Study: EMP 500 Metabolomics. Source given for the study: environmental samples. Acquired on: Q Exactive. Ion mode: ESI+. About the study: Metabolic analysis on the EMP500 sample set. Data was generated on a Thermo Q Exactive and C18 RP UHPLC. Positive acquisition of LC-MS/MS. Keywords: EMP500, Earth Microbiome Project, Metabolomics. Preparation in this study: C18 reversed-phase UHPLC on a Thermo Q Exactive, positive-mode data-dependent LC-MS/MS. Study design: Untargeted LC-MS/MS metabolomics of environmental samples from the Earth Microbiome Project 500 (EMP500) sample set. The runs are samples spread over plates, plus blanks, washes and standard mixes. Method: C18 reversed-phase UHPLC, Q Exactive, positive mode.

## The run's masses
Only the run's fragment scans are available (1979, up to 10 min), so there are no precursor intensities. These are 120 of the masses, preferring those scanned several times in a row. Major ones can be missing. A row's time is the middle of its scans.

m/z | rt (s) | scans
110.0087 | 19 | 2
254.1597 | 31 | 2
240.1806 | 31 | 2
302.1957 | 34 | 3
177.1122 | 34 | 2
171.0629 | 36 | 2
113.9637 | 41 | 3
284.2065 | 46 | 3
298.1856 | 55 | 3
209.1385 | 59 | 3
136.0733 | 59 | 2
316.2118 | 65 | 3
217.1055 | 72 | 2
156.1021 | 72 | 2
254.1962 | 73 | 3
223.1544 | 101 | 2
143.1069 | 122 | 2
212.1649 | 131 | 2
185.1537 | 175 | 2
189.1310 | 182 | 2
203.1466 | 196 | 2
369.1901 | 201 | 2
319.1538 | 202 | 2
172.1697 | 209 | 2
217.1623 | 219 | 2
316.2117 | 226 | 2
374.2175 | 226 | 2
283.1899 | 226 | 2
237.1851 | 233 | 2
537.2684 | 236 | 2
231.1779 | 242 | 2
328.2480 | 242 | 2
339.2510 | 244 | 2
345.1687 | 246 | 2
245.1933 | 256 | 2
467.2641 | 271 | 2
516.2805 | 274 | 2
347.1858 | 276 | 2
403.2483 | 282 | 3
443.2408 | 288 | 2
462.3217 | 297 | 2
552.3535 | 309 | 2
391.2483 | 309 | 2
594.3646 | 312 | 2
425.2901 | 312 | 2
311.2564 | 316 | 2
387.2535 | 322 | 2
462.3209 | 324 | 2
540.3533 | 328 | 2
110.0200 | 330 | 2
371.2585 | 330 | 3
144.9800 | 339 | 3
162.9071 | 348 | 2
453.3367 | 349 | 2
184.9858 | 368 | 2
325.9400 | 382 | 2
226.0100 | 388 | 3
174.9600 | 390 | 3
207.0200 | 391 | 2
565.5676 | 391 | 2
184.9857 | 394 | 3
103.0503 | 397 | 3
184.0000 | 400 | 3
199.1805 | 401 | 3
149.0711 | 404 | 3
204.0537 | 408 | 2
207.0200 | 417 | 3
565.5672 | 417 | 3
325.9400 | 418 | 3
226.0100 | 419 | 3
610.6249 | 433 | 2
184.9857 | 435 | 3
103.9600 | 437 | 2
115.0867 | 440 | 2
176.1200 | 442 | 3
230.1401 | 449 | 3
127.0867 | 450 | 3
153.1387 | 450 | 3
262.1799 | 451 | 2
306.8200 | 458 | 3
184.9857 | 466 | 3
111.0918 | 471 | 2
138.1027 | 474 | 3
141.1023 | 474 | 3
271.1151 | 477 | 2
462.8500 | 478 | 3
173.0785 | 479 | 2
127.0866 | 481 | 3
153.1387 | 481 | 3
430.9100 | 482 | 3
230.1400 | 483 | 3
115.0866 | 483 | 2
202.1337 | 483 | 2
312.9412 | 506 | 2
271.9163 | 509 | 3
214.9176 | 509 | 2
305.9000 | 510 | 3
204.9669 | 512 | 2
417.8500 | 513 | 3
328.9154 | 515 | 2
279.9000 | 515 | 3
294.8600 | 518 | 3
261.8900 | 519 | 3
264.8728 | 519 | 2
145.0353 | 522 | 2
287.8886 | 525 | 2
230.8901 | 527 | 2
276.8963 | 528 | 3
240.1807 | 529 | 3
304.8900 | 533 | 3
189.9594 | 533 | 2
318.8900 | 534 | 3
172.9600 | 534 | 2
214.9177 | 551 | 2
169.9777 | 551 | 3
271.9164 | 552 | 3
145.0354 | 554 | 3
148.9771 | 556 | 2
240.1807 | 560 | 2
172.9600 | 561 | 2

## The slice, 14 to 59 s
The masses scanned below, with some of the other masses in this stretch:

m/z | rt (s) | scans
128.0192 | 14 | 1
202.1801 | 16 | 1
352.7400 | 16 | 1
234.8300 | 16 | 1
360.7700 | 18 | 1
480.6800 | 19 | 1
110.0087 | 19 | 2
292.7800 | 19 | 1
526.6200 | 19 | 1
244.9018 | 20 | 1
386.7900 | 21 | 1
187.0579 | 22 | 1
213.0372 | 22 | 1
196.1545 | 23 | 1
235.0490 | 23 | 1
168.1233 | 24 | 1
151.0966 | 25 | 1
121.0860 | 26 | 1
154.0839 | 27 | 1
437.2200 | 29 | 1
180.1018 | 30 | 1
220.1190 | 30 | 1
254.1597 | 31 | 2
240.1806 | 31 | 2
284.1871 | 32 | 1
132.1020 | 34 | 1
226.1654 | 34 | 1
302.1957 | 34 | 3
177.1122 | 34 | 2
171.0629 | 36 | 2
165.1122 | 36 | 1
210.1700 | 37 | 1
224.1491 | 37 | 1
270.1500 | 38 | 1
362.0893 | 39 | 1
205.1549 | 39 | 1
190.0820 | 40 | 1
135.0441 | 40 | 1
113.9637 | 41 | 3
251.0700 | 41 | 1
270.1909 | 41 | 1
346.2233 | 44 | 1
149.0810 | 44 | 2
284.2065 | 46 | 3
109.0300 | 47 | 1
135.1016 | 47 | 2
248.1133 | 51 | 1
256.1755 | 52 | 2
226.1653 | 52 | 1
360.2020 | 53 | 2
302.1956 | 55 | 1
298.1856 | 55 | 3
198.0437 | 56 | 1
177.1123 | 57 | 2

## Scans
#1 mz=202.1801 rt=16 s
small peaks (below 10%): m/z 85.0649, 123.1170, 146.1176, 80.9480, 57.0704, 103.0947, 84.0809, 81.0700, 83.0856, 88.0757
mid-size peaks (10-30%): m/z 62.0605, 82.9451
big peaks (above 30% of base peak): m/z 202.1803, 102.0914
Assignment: 4-Hydroxy-1-(2-hydroxyethyl)-2,2,6,6-tetramethylpiperidine, C11H23NO2, [M+H]+, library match (level 2). SMILES C1(O)CC(C)(C)N(CCO)C(C)(C)C1.
Peak assignments: 202.1803 = C11H24NO2+ (precursor); 146.1176 = C7H16NO2+ (C4H8 lost); 123.1170 = C9H15+; 102.0914 = C5H12NO+ (C6H12O lost); 88.0757 = C4H10NO+ (C7H14O lost); 85.0649 = C5H9O+ (C6H15NO lost); 84.0809 = C5H10N+ tetrahydropyridinium (piperidine type); 83.0856 = C6H11+ (C5H13NO2 lost); 81.0700 = C6H9+; 62.0605 = C2H8NO+ (C9H16O lost)

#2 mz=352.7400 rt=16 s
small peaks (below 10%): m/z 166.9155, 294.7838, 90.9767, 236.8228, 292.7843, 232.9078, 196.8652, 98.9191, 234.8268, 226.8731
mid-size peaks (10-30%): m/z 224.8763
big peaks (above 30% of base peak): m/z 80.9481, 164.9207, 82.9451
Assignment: Reads as inorganic or metal-containing ion. Confidence 0.80.

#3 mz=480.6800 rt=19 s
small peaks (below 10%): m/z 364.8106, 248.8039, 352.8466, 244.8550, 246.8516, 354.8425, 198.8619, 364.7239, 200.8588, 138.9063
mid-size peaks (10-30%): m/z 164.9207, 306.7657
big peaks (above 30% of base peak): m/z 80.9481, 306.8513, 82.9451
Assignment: Reads as inorganic or metal-containing ion. Confidence 0.80.

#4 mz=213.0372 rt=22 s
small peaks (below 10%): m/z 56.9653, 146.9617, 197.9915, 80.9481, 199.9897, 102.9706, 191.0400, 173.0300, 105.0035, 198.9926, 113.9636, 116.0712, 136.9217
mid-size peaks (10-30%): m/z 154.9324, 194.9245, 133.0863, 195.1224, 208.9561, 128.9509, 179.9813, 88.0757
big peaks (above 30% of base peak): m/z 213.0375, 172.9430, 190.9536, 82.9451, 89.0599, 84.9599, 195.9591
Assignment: By mass alone: 89.0599 C4H9O2+. Often a marker: 89.0599 (polyethylene glycol unit); isomers are possible. Formula: undetermined. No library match.

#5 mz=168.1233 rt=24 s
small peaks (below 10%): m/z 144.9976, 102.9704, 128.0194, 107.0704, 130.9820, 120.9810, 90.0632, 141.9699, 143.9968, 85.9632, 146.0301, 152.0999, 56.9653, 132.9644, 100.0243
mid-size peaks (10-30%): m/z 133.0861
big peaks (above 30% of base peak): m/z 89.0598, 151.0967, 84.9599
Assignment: Likely formula C6H14O4 ([M+NH4]+, ion C6H18NO4+). Confidence 0.98. Likely class: Organooxygen compounds.
Structure candidates for C6H14O4 [M+NH4]+, most likely first: Triethylene glycol, OCCOCCOCCO: 55%; something else: 45%
Peak assignments: 151.0967 = C6H15O4+ (NH3 lost); 133.0861 = C6H13O3+ (H2O + NH3 lost); 107.0704 = C4H11O3+ (C2H7NO lost); 89.0598 = C4H9O2+

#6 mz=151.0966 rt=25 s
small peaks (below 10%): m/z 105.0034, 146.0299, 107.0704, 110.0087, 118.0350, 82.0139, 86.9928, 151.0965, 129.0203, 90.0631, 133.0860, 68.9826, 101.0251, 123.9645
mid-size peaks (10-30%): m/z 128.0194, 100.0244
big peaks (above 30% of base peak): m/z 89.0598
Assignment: Appears at about the same time as scan 5, and the two masses fit one molecule, C6H14O4, as [M+NH4]+ there and [M+H]+ here. [M+H]+ of C6H14O4, probably Triethylene glycol, OCCOCCOCCO. Confidence 0.80. Likely class: Organooxygen compounds.
Structure candidates for C6H14O4 [M+H]+, most likely first: Triethylene glycol, OCCOCCOCCO: 80%; something else: 20%
Peak assignments: 151.0965 = C6H15O4+ (precursor); 89.0598 = C4H9O2+ from *CCOCCO

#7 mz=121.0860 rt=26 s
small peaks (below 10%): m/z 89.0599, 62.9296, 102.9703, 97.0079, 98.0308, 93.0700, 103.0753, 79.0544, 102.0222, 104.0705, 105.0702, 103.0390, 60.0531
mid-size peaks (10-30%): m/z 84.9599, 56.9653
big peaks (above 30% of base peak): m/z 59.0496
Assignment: Tentative composition C5H13O3+. Possibly formed in the source. Confidence 0.63.
Peak assignments: 89.0599 = C4H9O2+ (CH4O lost); 59.0496 = C3H7O+ (C2H6O2 lost)

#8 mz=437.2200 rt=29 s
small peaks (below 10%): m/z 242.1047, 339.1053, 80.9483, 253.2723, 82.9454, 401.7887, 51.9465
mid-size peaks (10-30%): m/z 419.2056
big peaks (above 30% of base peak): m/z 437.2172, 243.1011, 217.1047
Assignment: Ranked ion formulas (unconfirmed): C24H29N4O4+, score 0.12. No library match.

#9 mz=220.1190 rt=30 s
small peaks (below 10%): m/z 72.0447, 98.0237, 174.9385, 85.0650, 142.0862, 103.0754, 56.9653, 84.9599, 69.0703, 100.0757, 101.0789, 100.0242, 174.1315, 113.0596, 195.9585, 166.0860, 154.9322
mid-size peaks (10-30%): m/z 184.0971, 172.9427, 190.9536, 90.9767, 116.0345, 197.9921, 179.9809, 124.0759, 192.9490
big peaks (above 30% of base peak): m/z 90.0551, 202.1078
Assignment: Tentative: pantothenic acid (C9H17NO5, [M+H]+), CC(C)(CO)C(O)C(=O)NCCC(=O)O, or a close isomer. (Organic oxygen compounds > Organooxygen compounds).
Peak assignments: 202.1078 = C9H16NO4+ (H2O lost); 184.0971 = C9H14NO3+ (2 H2O lost); 166.0860 = C9H12NO2+ (3 H2O lost); 142.0862 = C7H12NO2+ (C2H6O3 lost); 124.0759 = C7H10NO+; 116.0345 = C4H6NO3+ (C5H12O2 lost); 113.0596 = C6H9O2+ (C3H9NO3 lost); 103.0754 = C5H11O2+ (C4H7NO3 lost); 98.0237 = C4H4NO2+; 90.0551 = C3H8NO2+ (C6H10O3 lost); 85.0650 = C5H9O+ (C4H9NO4 lost); 72.0447 = C3H6NO+ (C6H12O4 lost); 69.0703 = C5H9+ (C4H9NO5 lost)

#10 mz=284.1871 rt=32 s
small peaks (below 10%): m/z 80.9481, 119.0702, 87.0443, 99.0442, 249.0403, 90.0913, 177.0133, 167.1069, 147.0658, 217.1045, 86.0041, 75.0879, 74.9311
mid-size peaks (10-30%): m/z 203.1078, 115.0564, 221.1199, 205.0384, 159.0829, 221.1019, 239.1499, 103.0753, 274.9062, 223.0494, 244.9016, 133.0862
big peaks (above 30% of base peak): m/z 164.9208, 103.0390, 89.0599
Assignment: Tentative composition C15H26NO4+. Another ion of the same compound would help confirm this. Some main peaks are unassigned, so the spectrum may be mixed.

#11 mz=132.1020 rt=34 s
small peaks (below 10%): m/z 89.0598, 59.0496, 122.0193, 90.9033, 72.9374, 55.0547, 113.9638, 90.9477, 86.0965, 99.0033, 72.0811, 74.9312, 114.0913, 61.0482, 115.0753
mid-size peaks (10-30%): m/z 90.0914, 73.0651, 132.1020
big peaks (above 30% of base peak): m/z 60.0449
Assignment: Likely formula C6H13NO2 ([M+H]+, ion C6H14NO2+). Confidence 0.99.
Structure candidates for C6H13NO2 [M+H]+, most likely first: N-(1-hydroxy-2-methylpropan-2-yl)acetamide, CC(=O)NC(C)(C)CO: 47%; something else: 53%
Peak assignments: 132.1020 = C6H14NO2+ (precursor); 90.0914 = C4H12NO+ (C2H2O lost); 89.0598 = C4H9O2+ (C2H5N lost); 73.0651 = C4H9O+ (C2H5NO lost); 60.0449 = C2H6NO+ (C4H8O lost); 59.0496 = C3H7O+ (C3H7NO lost); 55.0547 = C4H7+ (C2H7NO2 lost)

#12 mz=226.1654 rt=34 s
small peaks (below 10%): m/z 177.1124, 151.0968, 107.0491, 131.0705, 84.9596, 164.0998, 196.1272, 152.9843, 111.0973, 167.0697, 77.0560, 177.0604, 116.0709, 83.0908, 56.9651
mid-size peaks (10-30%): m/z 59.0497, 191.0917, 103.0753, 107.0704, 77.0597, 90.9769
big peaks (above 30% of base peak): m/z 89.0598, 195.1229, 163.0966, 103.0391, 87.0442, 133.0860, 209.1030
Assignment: Likely formula C9H20O5 ([M+NH4]+, ion C9H24NO5+). Confidence 0.95.
Structure candidates for C9H20O5 [M+NH4]+, most likely first: COCCOCCOCCOCCO: 27%; 1,1-dimethoxy-2-[2-(2-methoxyethoxy)ethoxy]ethane, COCCOCCOCC(OC)OC: 14%; 3-[2-[2-(2-hydroxyethoxy)ethoxy]ethoxy]propan-1-ol, OCCCOCCOCCOCCO (in silico): 3%; something else: 56%
Peak assignments: 195.1229 = C8H19O5+ (CH5N lost); 177.1124 = C8H17O4+; 163.0966 = C7H15O4+; 151.0968 = C6H15O4+ (C3H9NO lost); 133.0860 = C6H13O3+; 107.0704 = C4H11O3+ (C5H13NO2 lost); 107.0491 = C7H7O+; 103.0753 = C5H11O2+; 103.0391 = C4H7O3+; 89.0598 = C4H9O2+; 87.0442 = C4H7O2+; 77.0597 = C3H9O2+ (C6H15NO3 lost); 59.0497 = C3H7O+

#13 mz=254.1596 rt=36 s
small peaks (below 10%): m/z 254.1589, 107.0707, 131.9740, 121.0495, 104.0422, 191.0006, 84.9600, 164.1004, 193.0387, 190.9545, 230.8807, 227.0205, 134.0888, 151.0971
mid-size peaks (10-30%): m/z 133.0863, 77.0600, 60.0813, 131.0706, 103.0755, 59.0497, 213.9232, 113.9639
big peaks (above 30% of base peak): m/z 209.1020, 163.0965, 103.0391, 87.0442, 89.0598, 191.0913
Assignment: Likely formula C10H20O6 ([M+NH4]+, ion C10H24NO6+). Confidence 0.93.
Structure candidates for C10H20O6 [M+NH4]+, most likely first: ethyl 2-[2-[2-(2-hydroxyethoxy)ethoxy]ethoxy]acetate, CCOC(=O)COCCOCCOCCO: 23%; something else: 77%
Peak assignments: 254.1589 = C10H24NO6+ (precursor); 209.1020 = C8H17O6+ (C2H7N lost); 191.0913 = C8H15O5+; 163.0965 = C7H15O4+ (C3H9NO2 lost); 133.0863 = C6H13O3+ (C4H11NO3 lost); 131.0706 = C6H11O3+; 107.0707 = C4H11O3+ (C6H13NO3 lost); 103.0755 = C5H11O2+ (C5H13NO4 lost); 103.0391 = C4H7O3+; 89.0598 = C4H9O2+ (C6H15NO4 lost); 87.0442 = C4H7O2+; 77.0600 = C3H9O2+ (C7H15NO4 lost); 59.0497 = C3H7O+ (C7H17NO5 lost)

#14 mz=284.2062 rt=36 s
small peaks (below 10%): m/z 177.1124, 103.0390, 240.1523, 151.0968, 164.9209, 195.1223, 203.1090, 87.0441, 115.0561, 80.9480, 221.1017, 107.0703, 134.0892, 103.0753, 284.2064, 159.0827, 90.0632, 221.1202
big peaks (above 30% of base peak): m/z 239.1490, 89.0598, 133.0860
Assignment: Likely formula C12H26O6 ([M+NH4]+, ion C12H30NO6+). Confidence 0.92. Likely class: Organooxygen compounds.
Structure candidates for C12H26O6 [M+NH4]+, most likely first: 3,6,9,12,15-Pentaoxaheptadecan-1-ol, CCOCCOCCOCCOCCOCCO: 54%; something else: 46%
Peak assignments: 284.2064 = C12H30NO6+ (precursor); 239.1490 = C10H23O6+ (C2H7N lost); 151.0968 = C6H15O4+ (C6H15NO2 lost); 133.0860 = C6H13O3+; 103.0390 = C4H7O3+; 89.0598 = C4H9O2+

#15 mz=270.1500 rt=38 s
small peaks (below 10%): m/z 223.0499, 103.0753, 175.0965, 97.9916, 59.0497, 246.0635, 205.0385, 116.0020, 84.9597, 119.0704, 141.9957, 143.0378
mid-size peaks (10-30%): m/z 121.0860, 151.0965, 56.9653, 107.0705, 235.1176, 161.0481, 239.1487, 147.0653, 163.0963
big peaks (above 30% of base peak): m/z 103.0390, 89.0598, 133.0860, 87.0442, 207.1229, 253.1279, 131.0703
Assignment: Tentative composition C17H20NO2+. This spectrum alone may not be enough to confirm it. Some main peaks are unassigned, so the spectrum may be mixed.

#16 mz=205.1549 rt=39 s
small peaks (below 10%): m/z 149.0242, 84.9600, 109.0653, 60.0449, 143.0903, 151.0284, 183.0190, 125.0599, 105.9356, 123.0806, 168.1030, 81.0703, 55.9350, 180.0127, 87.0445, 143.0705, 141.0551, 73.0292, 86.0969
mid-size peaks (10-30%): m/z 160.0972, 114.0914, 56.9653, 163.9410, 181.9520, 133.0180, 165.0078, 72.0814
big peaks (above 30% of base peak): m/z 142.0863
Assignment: The ion is C9H21N2O3+. Confidence 0.99.
Peak assignments: 160.0972 = C7H14NO3+ (C2H7N lost); 142.0863 = C7H12NO2+; 123.0806 = C8H11O+; 114.0914 = C6H12NO+ (C3H9NO2 lost); 109.0653 = C7H9O+; 72.0814 = C4H10N+ (C5H11NO3 lost); 60.0449 = C2H6NO+ (C7H15NO2 lost)

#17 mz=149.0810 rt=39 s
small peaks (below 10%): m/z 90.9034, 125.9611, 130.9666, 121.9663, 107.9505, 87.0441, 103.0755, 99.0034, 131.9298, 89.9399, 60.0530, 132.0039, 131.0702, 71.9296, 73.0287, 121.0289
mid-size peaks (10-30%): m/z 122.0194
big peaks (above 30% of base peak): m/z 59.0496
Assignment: Likely formula C6H12O4 ([M+H]+, ion C6H13O4+). Confidence 0.99.
Peak assignments: 87.0441 = C4H7O2+ (C2H6O2 lost); 59.0496 = C3H7O+ (C3H6O3 lost)

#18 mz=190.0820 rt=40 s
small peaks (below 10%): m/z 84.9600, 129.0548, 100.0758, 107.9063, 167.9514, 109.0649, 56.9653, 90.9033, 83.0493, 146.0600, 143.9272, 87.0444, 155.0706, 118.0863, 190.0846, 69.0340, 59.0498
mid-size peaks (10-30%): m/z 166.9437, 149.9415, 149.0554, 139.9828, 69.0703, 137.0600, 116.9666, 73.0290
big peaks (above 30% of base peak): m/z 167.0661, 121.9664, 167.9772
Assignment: By mass alone: 73.0290 C3H5O2+. Formula: undetermined. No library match.

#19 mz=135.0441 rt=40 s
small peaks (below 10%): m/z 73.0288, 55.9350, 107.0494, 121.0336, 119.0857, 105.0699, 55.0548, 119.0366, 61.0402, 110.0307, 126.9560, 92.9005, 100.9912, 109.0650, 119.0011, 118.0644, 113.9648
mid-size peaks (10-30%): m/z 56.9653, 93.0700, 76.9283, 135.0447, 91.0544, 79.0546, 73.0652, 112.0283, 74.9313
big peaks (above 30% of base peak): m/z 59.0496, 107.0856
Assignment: The ion is C8H7O2+.

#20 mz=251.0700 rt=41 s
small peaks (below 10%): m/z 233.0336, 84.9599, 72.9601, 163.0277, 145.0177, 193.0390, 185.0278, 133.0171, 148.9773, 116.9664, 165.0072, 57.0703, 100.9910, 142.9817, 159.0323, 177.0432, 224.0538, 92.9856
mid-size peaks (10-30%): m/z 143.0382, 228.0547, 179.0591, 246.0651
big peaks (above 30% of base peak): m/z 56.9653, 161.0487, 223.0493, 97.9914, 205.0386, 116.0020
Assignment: Probably not a sample metabolite as such: calcium adduct ion, CaC10H15N2O3+. Confidence 0.57.

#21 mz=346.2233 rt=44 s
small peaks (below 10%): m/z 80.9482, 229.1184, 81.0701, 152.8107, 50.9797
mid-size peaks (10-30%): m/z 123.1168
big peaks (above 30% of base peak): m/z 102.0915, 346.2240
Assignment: Likely formula C17H31NO6 ([M+H]+, ion C17H32NO6+). Confidence 0.96.
Structure candidates for C17H31NO6 [M+H]+, most likely first: CC1(C)CC(OC(=O)CCC(=O)OCCO)CC(C)(C)N1CCO (in silico): 16%; CC1(C)CC(OCCOC(=O)CCC(=O)O)CC(C)(C)N1CCO (in silico): 5%; something else: 79%
Peak assignments: 346.2240 = C17H32NO6+ (precursor); 123.1168 = C9H15+; 102.0915 = C5H12NO+; 81.0701 = C6H9+

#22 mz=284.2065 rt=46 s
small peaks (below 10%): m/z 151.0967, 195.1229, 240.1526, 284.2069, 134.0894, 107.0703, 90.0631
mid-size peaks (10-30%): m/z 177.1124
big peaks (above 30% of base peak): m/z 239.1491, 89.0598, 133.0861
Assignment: Likely formula C12H26O6 ([M+NH4]+, ion C12H30NO6+). Confidence 0.92. Likely class: Organooxygen compounds.
Structure candidates for C12H26O6 [M+NH4]+, most likely first: 3,6,9,12,15-Pentaoxaheptadecan-1-ol, CCOCCOCCOCCOCCOCCO: 54%; something else: 46%
Peak assignments: 284.2069 = C12H30NO6+ (precursor); 239.1491 = C10H23O6+ (C2H7N lost); 195.1229 = C8H19O5+ (C4H11NO lost); 151.0967 = C6H15O4+ (C6H15NO2 lost); 133.0861 = C6H13O3+; 89.0598 = C4H9O2+

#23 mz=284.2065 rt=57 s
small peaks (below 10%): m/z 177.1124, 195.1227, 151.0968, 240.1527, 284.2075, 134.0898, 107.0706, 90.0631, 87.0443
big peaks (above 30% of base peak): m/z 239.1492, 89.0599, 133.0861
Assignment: Likely formula C12H26O6 ([M+NH4]+, ion C12H30NO6+). Confidence 0.92. Likely class: Organooxygen compounds.
Structure candidates for C12H26O6 [M+NH4]+, most likely first: 3,6,9,12,15-Pentaoxaheptadecan-1-ol, CCOCCOCCOCCOCCOCCO: 54%; something else: 46%
Peak assignments: 284.2075 = C12H30NO6+ (precursor); 239.1492 = C10H23O6+ (C2H7N lost); 195.1227 = C8H19O5+ (C4H11NO lost); 151.0968 = C6H15O4+ (C6H15NO2 lost); 133.0861 = C6H13O3+; 89.0599 = C4H9O2+

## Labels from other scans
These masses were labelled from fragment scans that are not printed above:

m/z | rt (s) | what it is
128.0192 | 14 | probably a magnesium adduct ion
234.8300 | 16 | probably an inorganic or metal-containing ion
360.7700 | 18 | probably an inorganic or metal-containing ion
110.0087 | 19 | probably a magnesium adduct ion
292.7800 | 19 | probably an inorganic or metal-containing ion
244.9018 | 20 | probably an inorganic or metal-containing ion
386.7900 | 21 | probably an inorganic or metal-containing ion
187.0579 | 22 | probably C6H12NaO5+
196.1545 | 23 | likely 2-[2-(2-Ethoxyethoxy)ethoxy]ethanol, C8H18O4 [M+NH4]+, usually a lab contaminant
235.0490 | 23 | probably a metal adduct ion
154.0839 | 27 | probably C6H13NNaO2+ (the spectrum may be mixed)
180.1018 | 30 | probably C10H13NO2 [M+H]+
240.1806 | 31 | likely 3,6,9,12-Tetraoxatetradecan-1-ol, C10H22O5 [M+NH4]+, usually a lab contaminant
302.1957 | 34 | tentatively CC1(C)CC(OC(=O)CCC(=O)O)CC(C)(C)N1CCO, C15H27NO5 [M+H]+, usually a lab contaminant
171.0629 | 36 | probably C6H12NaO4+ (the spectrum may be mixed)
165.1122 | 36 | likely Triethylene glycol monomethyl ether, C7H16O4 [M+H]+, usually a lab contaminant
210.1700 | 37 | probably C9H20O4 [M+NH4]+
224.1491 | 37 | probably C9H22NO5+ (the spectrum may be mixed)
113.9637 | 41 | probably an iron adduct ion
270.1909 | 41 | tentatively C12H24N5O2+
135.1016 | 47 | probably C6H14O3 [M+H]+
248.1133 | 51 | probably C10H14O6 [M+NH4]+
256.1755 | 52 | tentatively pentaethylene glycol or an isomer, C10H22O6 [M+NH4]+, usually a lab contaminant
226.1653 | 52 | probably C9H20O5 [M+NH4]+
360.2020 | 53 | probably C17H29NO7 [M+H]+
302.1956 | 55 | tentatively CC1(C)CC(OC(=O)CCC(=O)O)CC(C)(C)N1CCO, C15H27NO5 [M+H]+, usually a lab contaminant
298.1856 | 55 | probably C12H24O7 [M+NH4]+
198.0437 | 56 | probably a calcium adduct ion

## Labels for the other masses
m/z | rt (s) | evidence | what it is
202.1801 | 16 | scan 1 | putatively 4-Hydroxy-1-(2-hydroxyethyl)-2,2,6,6-tetramethylpiperidine, C11H23NO2 [M+H]+, usually a lab contaminant
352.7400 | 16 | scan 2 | probably an inorganic or metal-containing ion
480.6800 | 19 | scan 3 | probably an inorganic or metal-containing ion
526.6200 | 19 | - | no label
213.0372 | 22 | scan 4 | no label
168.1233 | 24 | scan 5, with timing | probably [M+NH4]+ of the molecule that gives 151.0966 (likely Triethylene glycol), usually a lab contaminant
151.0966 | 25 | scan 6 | likely Triethylene glycol, C6H14O4 [M+H]+, usually a lab contaminant
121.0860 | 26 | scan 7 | tentatively C5H13O3+
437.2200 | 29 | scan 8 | no label
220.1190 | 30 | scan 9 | tentatively pantothenic acid or an isomer, C9H17NO5 [M+H]+
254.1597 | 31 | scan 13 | probably C10H20O6 [M+NH4]+
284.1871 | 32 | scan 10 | tentatively C15H26NO4+ (the spectrum may be mixed)
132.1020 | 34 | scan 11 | probably C6H13NO2 [M+H]+
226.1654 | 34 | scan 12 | probably C9H20O5 [M+NH4]+
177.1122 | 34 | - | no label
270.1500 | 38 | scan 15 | tentatively C17H20NO2+ (the spectrum may be mixed)
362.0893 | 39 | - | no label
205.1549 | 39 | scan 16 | C9H21N2O3+
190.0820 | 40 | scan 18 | no label
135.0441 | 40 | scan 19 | probably C8H7O2+
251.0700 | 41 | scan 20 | probably a calcium adduct ion
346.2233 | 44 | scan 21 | probably C17H31NO6 [M+H]+
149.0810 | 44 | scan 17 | probably C6H12O4 [M+H]+
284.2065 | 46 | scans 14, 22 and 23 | probably C12H26O6 [M+NH4]+
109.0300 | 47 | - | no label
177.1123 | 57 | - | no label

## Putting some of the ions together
- At 25 s, 2 masses probably come from one molecule, likely Triethylene glycol (C6H14O4), usually a lab contaminant: 151.0966 [M+H]+ and 168.1233 [M+NH4]+.